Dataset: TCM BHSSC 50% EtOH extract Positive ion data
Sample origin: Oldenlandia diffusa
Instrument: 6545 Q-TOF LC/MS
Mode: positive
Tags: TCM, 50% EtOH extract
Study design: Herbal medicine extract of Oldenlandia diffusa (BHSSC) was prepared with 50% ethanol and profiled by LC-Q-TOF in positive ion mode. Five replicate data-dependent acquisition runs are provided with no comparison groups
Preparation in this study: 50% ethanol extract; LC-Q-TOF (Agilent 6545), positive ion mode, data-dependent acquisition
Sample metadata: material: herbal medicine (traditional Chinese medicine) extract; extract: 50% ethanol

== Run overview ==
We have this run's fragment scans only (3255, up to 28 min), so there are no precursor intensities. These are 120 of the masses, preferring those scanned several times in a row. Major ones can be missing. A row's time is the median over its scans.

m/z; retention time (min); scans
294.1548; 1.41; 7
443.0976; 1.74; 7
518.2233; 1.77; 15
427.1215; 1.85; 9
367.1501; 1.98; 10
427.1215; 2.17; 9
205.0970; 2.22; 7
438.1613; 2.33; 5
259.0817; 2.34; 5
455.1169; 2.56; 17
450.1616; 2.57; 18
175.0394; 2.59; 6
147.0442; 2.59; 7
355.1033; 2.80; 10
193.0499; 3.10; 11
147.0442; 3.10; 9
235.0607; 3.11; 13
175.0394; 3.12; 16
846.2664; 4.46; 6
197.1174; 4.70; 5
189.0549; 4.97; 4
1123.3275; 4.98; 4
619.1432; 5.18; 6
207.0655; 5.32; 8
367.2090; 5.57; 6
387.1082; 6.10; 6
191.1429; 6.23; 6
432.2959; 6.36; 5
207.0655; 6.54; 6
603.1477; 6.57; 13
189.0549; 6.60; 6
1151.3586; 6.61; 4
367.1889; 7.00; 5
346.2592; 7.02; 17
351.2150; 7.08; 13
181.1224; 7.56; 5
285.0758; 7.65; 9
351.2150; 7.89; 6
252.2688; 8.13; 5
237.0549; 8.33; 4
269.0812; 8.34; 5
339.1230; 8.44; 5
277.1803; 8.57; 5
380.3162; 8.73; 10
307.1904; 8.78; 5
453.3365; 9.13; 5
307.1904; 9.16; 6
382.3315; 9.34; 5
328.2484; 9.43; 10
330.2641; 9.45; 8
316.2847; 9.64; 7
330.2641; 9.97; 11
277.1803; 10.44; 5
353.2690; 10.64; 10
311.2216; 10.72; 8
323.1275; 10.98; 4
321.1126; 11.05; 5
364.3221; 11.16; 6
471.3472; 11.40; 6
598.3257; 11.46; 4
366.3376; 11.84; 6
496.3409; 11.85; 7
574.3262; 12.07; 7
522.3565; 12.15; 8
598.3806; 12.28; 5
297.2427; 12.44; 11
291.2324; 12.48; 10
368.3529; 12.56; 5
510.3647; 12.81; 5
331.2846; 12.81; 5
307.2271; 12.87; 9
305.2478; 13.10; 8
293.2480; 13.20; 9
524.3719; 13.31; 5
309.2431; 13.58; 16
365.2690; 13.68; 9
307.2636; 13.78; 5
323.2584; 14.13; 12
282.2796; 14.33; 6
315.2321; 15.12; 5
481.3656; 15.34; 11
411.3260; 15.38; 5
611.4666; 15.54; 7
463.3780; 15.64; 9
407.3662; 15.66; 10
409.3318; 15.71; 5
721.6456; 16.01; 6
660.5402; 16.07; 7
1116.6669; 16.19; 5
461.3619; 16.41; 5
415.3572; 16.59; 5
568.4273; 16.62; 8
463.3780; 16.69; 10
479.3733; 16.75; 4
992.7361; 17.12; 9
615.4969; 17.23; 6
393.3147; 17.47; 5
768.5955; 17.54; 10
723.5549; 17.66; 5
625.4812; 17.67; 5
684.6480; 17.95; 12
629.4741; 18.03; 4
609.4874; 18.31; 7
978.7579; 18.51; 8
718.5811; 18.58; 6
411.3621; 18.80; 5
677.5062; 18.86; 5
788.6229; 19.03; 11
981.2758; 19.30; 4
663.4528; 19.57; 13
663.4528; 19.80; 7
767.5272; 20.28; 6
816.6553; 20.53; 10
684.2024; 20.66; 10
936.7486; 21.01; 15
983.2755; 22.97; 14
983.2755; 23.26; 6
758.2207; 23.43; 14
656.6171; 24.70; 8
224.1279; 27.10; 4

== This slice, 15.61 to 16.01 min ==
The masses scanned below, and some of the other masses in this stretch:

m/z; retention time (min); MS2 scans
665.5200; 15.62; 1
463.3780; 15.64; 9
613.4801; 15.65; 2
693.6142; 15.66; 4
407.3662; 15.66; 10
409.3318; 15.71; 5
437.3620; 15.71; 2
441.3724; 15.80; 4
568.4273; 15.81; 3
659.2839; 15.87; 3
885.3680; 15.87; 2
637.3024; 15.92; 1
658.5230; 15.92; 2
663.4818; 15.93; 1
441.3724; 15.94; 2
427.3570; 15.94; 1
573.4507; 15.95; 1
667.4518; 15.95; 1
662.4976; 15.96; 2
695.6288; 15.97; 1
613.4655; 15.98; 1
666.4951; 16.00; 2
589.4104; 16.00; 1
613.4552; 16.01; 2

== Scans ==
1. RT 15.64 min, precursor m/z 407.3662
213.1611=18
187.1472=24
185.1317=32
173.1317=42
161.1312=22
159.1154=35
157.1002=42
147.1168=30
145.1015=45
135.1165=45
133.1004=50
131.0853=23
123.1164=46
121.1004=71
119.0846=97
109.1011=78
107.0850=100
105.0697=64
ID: Ranked ion formulas (unconfirmed): C30H47+, score 0.46. Low-mass fragments fit 173.1317 C13H17+, 161.1312 C12H17+, 159.1154 C12H15+, 157.1002 C12H13+, 147.1168 C11H15+, 145.1015 C11H13+, 135.1165 C10H15+, 131.0853 C10H11+, 123.1164 C9H15+, 119.0846 C9H11+, 109.1011 C8H13+, 107.0850 C8H11+, 105.0697 C8H9+.

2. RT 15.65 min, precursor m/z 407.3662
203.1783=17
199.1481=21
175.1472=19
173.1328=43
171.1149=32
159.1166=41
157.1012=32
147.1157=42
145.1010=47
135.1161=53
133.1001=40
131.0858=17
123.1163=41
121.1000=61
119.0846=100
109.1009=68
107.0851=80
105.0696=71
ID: Ranked ion formulas (unconfirmed): C30H47+, score 0.68. Assuming C30H47+: fragment formulas: 203.1783 C15H23+, 199.1481 C15H19+, 175.1472 C13H19+, 173.1328 C13H17+, 159.1166 C12H15+, 157.1012 C12H13+, 147.1157 C11H15+, 145.1010 C11H13+, 135.1161 C10H15+, 131.0858 C10H11+, 123.1163 C9H15+, 119.0846 C9H11+, 109.1009 C8H13+, 107.0851 C8H11+, 105.0696 C8H9+.

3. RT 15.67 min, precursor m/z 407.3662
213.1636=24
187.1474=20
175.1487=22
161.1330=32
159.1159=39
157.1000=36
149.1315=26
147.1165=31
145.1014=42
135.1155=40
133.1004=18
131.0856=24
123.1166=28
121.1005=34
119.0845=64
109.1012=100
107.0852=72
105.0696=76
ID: Ranked ion formulas (unconfirmed): C30H47+, score 0.44. Low-mass fragments fit 159.1159 C12H15+, 157.1000 C12H13+, 149.1315 C11H17+, 147.1165 C11H15+, 145.1014 C11H13+, 135.1155 C10H15+, 131.0856 C10H11+, 123.1166 C9H15+, 119.0845 C9H11+, 109.1012 C8H13+, 107.0852 C8H11+, 105.0696 C8H9+.

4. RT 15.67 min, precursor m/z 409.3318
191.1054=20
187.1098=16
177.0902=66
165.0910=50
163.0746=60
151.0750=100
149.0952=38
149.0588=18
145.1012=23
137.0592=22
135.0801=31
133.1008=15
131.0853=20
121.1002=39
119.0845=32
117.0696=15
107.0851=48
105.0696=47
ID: Ion formula probably C25H45O4+. This scan alone may not settle the call.
Fragment ions: 191.1054 C12H15O2+ | 177.0902 C11H13O2+ | 165.0910 C10H13O2+ | 163.0746 C10H11O2+ | 151.0750 C9H11O2+ | 149.0952 C10H13O+ | 149.0588 C9H9O2+ | 145.1012 C11H13+ | 137.0592 C8H9O2+ | 135.0801 C9H11O+ | 131.0853 C10H11+ | 119.0845 C9H11+ | 117.0696 C9H9+ | 107.0851 C8H11+ | 105.0696 C8H9+

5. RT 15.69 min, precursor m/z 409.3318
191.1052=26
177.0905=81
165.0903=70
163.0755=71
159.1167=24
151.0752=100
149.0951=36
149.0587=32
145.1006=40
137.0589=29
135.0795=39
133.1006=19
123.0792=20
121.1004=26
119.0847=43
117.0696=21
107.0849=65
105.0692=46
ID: Ion formula probably C25H45O4+. This scan alone may not settle the call.
Fragment ions: 191.1052 C12H15O2+ | 177.0905 C11H13O2+ | 165.0903 C10H13O2+ | 163.0755 C10H11O2+ | 159.1167 C12H15+ | 151.0752 C9H11O2+ | 149.0951 C10H13O+ | 149.0587 C9H9O2+ | 145.1006 C11H13+ | 137.0589 C8H9O2+ | 135.0795 C9H11O+ | 123.0792 C8H11O+ | 119.0847 C9H11+ | 117.0696 C9H9+ | 107.0849 C8H11+ | 105.0692 C8H9+

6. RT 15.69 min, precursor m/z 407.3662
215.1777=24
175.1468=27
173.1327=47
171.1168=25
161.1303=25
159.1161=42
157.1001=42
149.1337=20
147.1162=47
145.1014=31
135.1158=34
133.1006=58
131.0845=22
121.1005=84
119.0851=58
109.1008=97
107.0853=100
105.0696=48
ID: Ranked ion formulas (unconfirmed): C30H47+, score 0.44. Low-mass fragments fit 173.1327 C13H17+, 171.1168 C13H15+, 159.1161 C12H15+, 157.1001 C12H13+, 147.1162 C11H15+, 145.1014 C11H13+, 135.1158 C10H15+, 131.0845 C10H11+, 119.0851 C9H11+, 109.1008 C8H13+, 107.0853 C8H11+, 105.0696 C8H9+.

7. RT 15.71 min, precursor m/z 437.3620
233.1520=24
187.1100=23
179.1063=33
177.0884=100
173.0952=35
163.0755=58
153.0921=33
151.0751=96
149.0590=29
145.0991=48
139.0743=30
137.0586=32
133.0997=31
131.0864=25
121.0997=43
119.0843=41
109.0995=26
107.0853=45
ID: Low-mass fragments fit 119.0843 C9H11+, 107.0853 C8H11+.

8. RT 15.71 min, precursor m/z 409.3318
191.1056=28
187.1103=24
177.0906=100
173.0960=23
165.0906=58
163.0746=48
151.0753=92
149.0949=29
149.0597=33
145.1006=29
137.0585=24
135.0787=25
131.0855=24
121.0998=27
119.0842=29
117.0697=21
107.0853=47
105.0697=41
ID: Ion formula probably C25H45O4+. This scan alone may not settle the call.
Fragment ions: 191.1056 C12H15O2+ | 187.1103 C13H15O+ | 177.0906 C11H13O2+ | 173.0960 C12H13O+ | 165.0906 C10H13O2+ | 163.0746 C10H11O2+ | 151.0753 C9H11O2+ | 149.0949 C10H13O+ | 149.0597 C9H9O2+ | 145.1006 C11H13+ | 137.0585 C8H9O2+ | 131.0855 C10H11+ | 119.0842 C9H11+ | 117.0697 C9H9+ | 107.0853 C8H11+ | 105.0697 C8H9+

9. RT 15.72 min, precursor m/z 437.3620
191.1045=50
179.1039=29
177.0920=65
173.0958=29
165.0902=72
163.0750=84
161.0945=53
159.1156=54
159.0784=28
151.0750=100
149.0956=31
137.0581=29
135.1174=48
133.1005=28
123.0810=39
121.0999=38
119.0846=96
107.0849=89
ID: Ion formula probably C27H49O4+.
Fragment ions: 173.0958 C12H13O+ | 165.0902 C10H13O2+ | 163.0750 C10H11O2+ | 161.0945 C11H13O+ | 159.1156 C12H15+ | 151.0750 C9H11O2+ | 149.0956 C10H13O+ | 123.0810 C8H11O+ | 119.0846 C9H11+ | 107.0849 C8H11+

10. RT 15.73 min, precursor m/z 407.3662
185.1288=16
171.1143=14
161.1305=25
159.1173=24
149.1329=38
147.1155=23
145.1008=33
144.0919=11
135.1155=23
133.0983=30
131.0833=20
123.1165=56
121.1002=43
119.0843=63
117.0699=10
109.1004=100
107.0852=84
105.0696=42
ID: Ranked ion formulas (unconfirmed): C30H47+, score 0.41. Low-mass fragments fit 149.1329 C11H17+, 147.1155 C11H15+, 145.1008 C11H13+, 135.1155 C10H15+, 123.1165 C9H15+, 119.0843 C9H11+, 117.0699 C9H9+, 109.1004 C8H13+, 107.0852 C8H11+, 105.0696 C8H9+.

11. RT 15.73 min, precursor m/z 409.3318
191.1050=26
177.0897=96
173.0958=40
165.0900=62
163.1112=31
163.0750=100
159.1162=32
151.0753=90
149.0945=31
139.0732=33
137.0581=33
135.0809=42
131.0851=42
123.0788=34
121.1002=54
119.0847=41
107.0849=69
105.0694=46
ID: Ion formula C25H45O4+; adduct and structure open. This scan alone may not settle the call.
Fragment ions: 191.1050 C12H15O2+ | 177.0897 C11H13O2+ | 173.0958 C12H13O+ | 165.0900 C10H13O2+ | 163.1112 C11H15O+ | 163.0750 C10H11O2+ | 159.1162 C12H15+ | 151.0753 C9H11O2+ | 135.0809 C9H11O+ | 131.0851 C10H11+ | 119.0847 C9H11+ | 107.0849 C8H11+ | 105.0694 C8H9+

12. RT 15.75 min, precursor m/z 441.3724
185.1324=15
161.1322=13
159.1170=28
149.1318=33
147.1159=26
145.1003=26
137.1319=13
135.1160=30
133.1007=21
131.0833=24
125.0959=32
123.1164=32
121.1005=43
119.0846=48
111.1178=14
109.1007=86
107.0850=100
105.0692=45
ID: Ion formula C30H49O2+; adduct and structure open.
Fragment ions: 185.1324 C14H17+ | 161.1322 C12H17+ | 159.1170 C12H15+ | 149.1318 C11H17+ | 147.1159 C11H15+ | 145.1003 C11H13+ | 137.1319 C10H17+ | 135.1160 C10H15+ | 125.0959 C8H13O+ | 123.1164 C9H15+ | 119.0846 C9H11+ | 109.1007 C8H13+ | 107.0850 C8H11+ | 105.0692 C8H9+

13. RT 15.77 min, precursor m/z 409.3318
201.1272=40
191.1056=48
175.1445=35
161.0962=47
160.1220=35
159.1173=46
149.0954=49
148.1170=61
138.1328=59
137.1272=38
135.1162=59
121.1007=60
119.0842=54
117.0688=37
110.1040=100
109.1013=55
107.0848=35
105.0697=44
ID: Ion formula C25H45O4+; adduct and structure open.

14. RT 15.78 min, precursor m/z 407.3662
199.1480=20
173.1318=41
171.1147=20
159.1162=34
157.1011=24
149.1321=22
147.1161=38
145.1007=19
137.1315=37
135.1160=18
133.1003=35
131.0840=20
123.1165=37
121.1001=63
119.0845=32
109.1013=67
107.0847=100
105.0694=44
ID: Ranked ion formulas (unconfirmed): C30H47+, score 0.43. Low-mass fragments fit 173.1318 C13H17+, 159.1162 C12H15+, 157.1011 C12H13+, 149.1321 C11H17+, 147.1161 C11H15+, 145.1007 C11H13+, 137.1315 C10H17+, 135.1160 C10H15+, 123.1165 C9H15+, 119.0845 C9H11+, 109.1013 C8H13+, 107.0847 C8H11+, 105.0694 C8H9+.

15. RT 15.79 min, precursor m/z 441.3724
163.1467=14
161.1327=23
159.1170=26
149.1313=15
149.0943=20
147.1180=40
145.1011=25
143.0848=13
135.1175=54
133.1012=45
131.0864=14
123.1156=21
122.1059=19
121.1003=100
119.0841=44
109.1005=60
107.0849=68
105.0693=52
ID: Ion formula C30H49O2+; adduct and structure open.
Fragment ions: 163.1467 C12H19+ | 161.1327 C12H17+ | 159.1170 C12H15+ | 149.1313 C11H17+ | 145.1011 C11H13+ | 143.0848 C11H11+ | 123.1156 C9H15+ | 119.0841 C9H11+ | 109.1005 C8H13+ | 107.0849 C8H11+ | 105.0693 C8H9+

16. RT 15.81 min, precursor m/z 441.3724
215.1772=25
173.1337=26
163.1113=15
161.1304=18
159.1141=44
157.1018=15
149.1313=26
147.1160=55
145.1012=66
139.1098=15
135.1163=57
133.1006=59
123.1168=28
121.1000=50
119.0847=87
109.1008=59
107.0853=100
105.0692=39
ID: Ion formula C30H49O2+; adduct and structure open.
Fragment ions: 163.1113 C11H15O+ | 149.1313 C11H17+ | 147.1160 C11H15+ | 145.1012 C11H13+ | 135.1163 C10H15+ | 123.1168 C9H15+ | 119.0847 C9H11+ | 109.1008 C8H13+ | 107.0853 C8H11+ | 105.0692 C8H9+

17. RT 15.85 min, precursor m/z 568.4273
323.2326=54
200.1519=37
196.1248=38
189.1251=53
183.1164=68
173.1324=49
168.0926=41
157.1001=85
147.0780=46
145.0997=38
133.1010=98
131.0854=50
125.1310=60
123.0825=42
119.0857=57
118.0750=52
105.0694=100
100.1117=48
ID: Low-mass fragments fit 173.1324 C13H17+, 157.1001 C12H13+, 131.0854 C10H11+, 119.0857 C9H11+, 105.0694 C8H9+, 100.1117 C6H14N+.

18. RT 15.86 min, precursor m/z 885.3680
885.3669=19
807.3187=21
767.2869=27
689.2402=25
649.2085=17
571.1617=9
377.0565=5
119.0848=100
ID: [M+H]+ of C53H58O8P2; best candidate, uncertain: CC(C)(c1ccccc1)c1ccc(OP2(=O)OCC3(CO2)COP(=O)(Oc2ccc(C(C)(C)c4ccccc4)cc2C(C)(C)c2ccccc2)OC3)c(C(C)(C)c2ccccc2)c1.
Fragment ions: 885.3669 C53H59O8P2+ (precursor) | 807.3187 C47H53O8P2+ (C6H6 lost) | 119.0848 C9H11+
Chance of each structure for C53H58O8P2 [M+H]+: CC(C)(c1ccccc1)c1ccc(OP2(=O)OCC3(CO2)COP(=O)(Oc2ccc(C(C)(C)c4ccccc4)cc2C(C)(C)c2ccccc2)OC3)c(C(C)(C)c2ccccc2)c1: 0.70 | other: 0.30

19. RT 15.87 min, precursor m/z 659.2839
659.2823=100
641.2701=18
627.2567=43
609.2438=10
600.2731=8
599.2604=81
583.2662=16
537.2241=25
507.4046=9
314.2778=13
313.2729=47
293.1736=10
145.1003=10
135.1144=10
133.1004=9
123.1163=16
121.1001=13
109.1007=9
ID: Ranked ion formulas (unconfirmed): C38H43O10+, score 0.70; C36H44NaO10+, score 0.18. Top candidate: [M+H]+ of C38H42O10. Assuming C38H43O10+: assigned ions: 641.2701 C38H41O9+, 627.2567 C37H39O9+, 609.2438 C37H37O8+, 599.2604 C36H39O8+, 583.2662 C36H39O7+, 537.2241 C34H33O6+, 293.1736 C17H25O4+, 145.1003 C11H13+, 123.1163 C9H15+, 109.1007 C8H13+. Neutral losses: H2O to 641.2701, CH4O to 627.2567, C2H4O2 to 599.2604.

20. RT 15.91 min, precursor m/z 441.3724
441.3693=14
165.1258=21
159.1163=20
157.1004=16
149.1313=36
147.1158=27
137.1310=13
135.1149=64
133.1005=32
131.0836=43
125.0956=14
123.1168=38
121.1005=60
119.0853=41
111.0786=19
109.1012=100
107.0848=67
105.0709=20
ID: Ion formula C30H49O2+; adduct and structure open.
Fragment ions: 441.3693 C30H49O2+ (precursor) | 159.1163 C12H15+ | 157.1004 C12H13+ | 149.1313 C11H17+ | 147.1158 C11H15+ | 125.0956 C8H13O+ | 123.1168 C9H15+ | 119.0853 C9H11+ | 109.1012 C8H13+ | 107.0848 C8H11+

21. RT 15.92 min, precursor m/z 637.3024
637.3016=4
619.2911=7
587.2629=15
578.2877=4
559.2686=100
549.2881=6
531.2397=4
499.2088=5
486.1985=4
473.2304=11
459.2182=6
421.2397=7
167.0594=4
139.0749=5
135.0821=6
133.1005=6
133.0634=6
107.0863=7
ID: Ion formula probably C37H41N4O6+.
Fragment ions: 637.3016 C37H41N4O6+ (precursor) | 619.2911 C37H39N4O5+ (H2O lost) | 587.2629 C36H35N4O4+ | 559.2686 C35H35N4O3+ (C2H6O3 lost) | 531.2397 C33H31N4O3+ (C4H10O3 lost) | 499.2088 C31H31O6+ (C6H10N4 lost) | 486.1985 C28H28N3O5+ (C9H13NO lost) | 459.2182 C30H27N4O+ (C7H14O5 lost) | 167.0594 C11H7N2+ | 139.0749 C8H11O2+

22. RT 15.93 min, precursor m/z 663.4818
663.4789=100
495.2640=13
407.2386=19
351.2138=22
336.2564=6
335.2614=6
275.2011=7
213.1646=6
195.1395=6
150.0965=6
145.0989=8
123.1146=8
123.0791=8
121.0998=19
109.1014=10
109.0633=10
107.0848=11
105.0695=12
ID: Ion formula probably C37H68NaO8+.
Fragment ions: 663.4789 C37H68NaO8+ (precursor) | 407.2386 C21H36NaO6+ | 275.2011 C18H27O2+ | 123.0791 C8H11O+ | 109.1014 C8H13+ | 107.0848 C8H11+ | 105.0695 C8H9+

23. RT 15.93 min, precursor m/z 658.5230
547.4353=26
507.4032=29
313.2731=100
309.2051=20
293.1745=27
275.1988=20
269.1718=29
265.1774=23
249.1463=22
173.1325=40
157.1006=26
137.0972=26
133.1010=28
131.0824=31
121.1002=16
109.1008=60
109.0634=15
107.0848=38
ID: Ion formula probably C37H72NO8+. This ion alone may not settle the call.
Fragment ions: 547.4353 C34H59O5+ | 313.2731 C19H37O3+ | 309.2051 C18H29O4+ | 293.1745 C17H25O4+ | 275.1988 C18H27O2+ | 265.1774 C16H25O3+ | 249.1463 C15H21O3+ | 173.1325 C13H17+ | 157.1006 C12H13+ | 109.1008 C8H13+ | 107.0848 C8H11+

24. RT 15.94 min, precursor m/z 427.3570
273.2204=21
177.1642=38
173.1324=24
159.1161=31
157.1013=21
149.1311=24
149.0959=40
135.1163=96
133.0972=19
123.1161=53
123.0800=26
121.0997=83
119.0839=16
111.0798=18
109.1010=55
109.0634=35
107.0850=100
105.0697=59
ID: C29H47O2+; most likely C29H46O2 as [M+H]+. No structure assigned.
Fragment ions: 273.2204 C19H29O+ (C10H18O lost) | 177.1642 C13H21+ | 173.1324 C13H17+ | 159.1161 C12H15+ | 157.1013 C12H13+ | 149.1311 C11H17+ | 149.0959 C10H13O+ | 135.1163 C10H15+ | 123.1161 C9H15+ | 123.0800 C8H11O+ | 111.0798 C7H11O+ | 109.1010 C8H13+ | 109.0634 C7H9O+ | 107.0850 C8H11+ | 105.0697 C8H9+
Chance of each structure for C29H46O2 [M+H]+: CC1(C)CCC2(C)CCC3C(=CC(=O)C4C3(C)CCC3C(C)(C)C(O)CCC34C)C2C1: 0.15 | CC1CCC2(C)C(=O)C=C3C(CCC4C3(C)CCC3C(C)(C)C(O)CCC43C)C2C1C: 0.07 | CCC12CCC3C(CCC4C3(C)CCC3C(C)C(O)CCC34C)C1=C(C(C)C)C(=O)C2: 0.05 | other: 0.73

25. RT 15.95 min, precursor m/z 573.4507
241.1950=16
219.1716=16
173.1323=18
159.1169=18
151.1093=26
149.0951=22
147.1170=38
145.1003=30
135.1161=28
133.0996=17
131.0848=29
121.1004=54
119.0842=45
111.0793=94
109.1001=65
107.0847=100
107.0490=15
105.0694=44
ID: Ion formula probably C36H61O5+.
Fragment ions: 241.1950 C18H25+ | 173.1323 C13H17+ | 159.1169 C12H15+ | 149.0951 C10H13O+ | 147.1170 C11H15+ | 145.1003 C11H13+ | 135.1161 C10H15+ | 131.0848 C10H11+ | 119.0842 C9H11+ | 111.0793 C7H11O+ | 109.1001 C8H13+ | 107.0847 C8H11+ | 107.0490 C7H7O+ | 105.0694 C8H9+

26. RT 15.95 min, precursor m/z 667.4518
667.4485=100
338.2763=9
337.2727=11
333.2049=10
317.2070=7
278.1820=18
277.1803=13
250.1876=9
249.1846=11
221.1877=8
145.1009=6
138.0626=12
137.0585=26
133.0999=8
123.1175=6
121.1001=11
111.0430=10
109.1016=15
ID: Low-mass fragments fit 145.1009 C11H13+, 109.1016 C8H13+.

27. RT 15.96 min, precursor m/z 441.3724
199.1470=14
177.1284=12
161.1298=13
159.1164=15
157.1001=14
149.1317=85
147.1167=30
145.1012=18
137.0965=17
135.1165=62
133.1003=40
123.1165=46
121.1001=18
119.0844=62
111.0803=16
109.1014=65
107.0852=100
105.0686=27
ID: Ion formula C30H49O2+; adduct and structure open.
Fragment ions: 199.1470 C15H19+ | 159.1164 C12H15+ | 157.1001 C12H13+ | 149.1317 C11H17+ | 147.1167 C11H15+ | 145.1012 C11H13+ | 137.0965 C9H13O+ | 135.1165 C10H15+ | 123.1165 C9H15+ | 119.0844 C9H11+ | 111.0803 C7H11O+ | 109.1014 C8H13+ | 107.0852 C8H11+ | 105.0686 C8H9+

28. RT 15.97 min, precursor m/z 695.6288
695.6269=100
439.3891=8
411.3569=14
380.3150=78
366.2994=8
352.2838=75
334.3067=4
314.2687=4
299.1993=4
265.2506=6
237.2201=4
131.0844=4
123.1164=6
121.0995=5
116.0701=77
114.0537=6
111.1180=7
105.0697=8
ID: Ion formula probably C42H83N2O5+.
Fragment ions: 695.6269 C42H83N2O5+ (precursor) | 439.3891 C26H51N2O3+ | 411.3569 C24H47N2O3+ | 380.3150 C23H42NO3+ | 366.2994 C22H40NO3+ | 352.2838 C21H38NO3+ | 314.2687 C18H36NO3+ | 299.1993 C20H27O2+ | 265.2506 C18H33O+ | 237.2201 C16H29O+ | 131.0844 C10H11+ | 123.1164 C9H15+ | 116.0701 C5H10NO2+ | 114.0537 C5H8NO2+ | 105.0697 C8H9+

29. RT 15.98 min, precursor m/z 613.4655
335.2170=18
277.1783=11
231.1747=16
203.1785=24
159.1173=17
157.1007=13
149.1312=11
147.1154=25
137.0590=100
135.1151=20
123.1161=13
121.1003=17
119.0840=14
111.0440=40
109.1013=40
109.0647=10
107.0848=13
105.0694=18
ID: Ranked ion formulas (unconfirmed): C33H66NaO8+, score 0.13. Low-mass fragments fit 157.1007 C12H13+, 149.1312 C11H17+, 147.1154 C11H15+, 123.1161 C9H15+, 111.0440 C6H7O2+, 109.1013 C8H13+, 109.0647 C7H9O+, 107.0848 C8H11+, 105.0694 C8H9+.

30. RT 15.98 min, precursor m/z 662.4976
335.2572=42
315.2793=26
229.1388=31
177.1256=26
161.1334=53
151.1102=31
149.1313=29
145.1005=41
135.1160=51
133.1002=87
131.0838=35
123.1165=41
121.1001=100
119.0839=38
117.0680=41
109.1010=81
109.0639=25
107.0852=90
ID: Ion formula probably C39H68NO7+.
Fragment ions: 335.2572 C21H35O3+ | 149.1313 C11H17+ | 145.1005 C11H13+ | 135.1160 C10H15+ | 123.1165 C9H15+ | 109.1010 C8H13+ | 109.0639 C7H9O+ | 107.0852 C8H11+

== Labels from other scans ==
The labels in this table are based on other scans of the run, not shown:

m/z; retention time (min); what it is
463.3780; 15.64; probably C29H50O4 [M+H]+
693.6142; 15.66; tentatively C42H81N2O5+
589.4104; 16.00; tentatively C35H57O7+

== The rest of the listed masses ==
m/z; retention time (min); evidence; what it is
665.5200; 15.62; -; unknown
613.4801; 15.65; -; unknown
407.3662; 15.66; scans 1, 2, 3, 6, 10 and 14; unknown
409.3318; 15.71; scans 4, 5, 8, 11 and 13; tentatively C25H45O4+
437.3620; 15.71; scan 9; tentatively C27H49O4+
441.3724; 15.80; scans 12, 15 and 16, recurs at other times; C30H49O2+ (perhaps background, or a peak's tail)
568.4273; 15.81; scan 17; unknown
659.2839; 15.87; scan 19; unknown
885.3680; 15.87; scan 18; tentatively CC(C)(c1ccccc1)c1ccc(OP2(=O)OCC3(CO2)COP(=O)(Oc2ccc(C(C)(C)c4ccccc4)cc2C(C)(C)c2ccccc2)OC3)c(C(C)(C)c2ccccc2)c1, C53H58O8P2 [M+H]+, usually a lab contaminant
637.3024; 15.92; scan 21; tentatively C37H41N4O6+
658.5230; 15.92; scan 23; tentatively C37H72NO8+
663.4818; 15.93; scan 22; tentatively C37H68NaO8+
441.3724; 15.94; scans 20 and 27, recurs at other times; C30H49O2+ (perhaps background, or a peak's tail)
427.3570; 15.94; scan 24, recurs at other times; probably C29H46O2 [M+H]+ (perhaps background, or a peak's tail)
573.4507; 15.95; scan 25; tentatively C36H61O5+
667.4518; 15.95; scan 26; unknown
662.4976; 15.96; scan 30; tentatively C39H68NO7+
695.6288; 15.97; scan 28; tentatively C42H83N2O5+
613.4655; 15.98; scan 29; unknown
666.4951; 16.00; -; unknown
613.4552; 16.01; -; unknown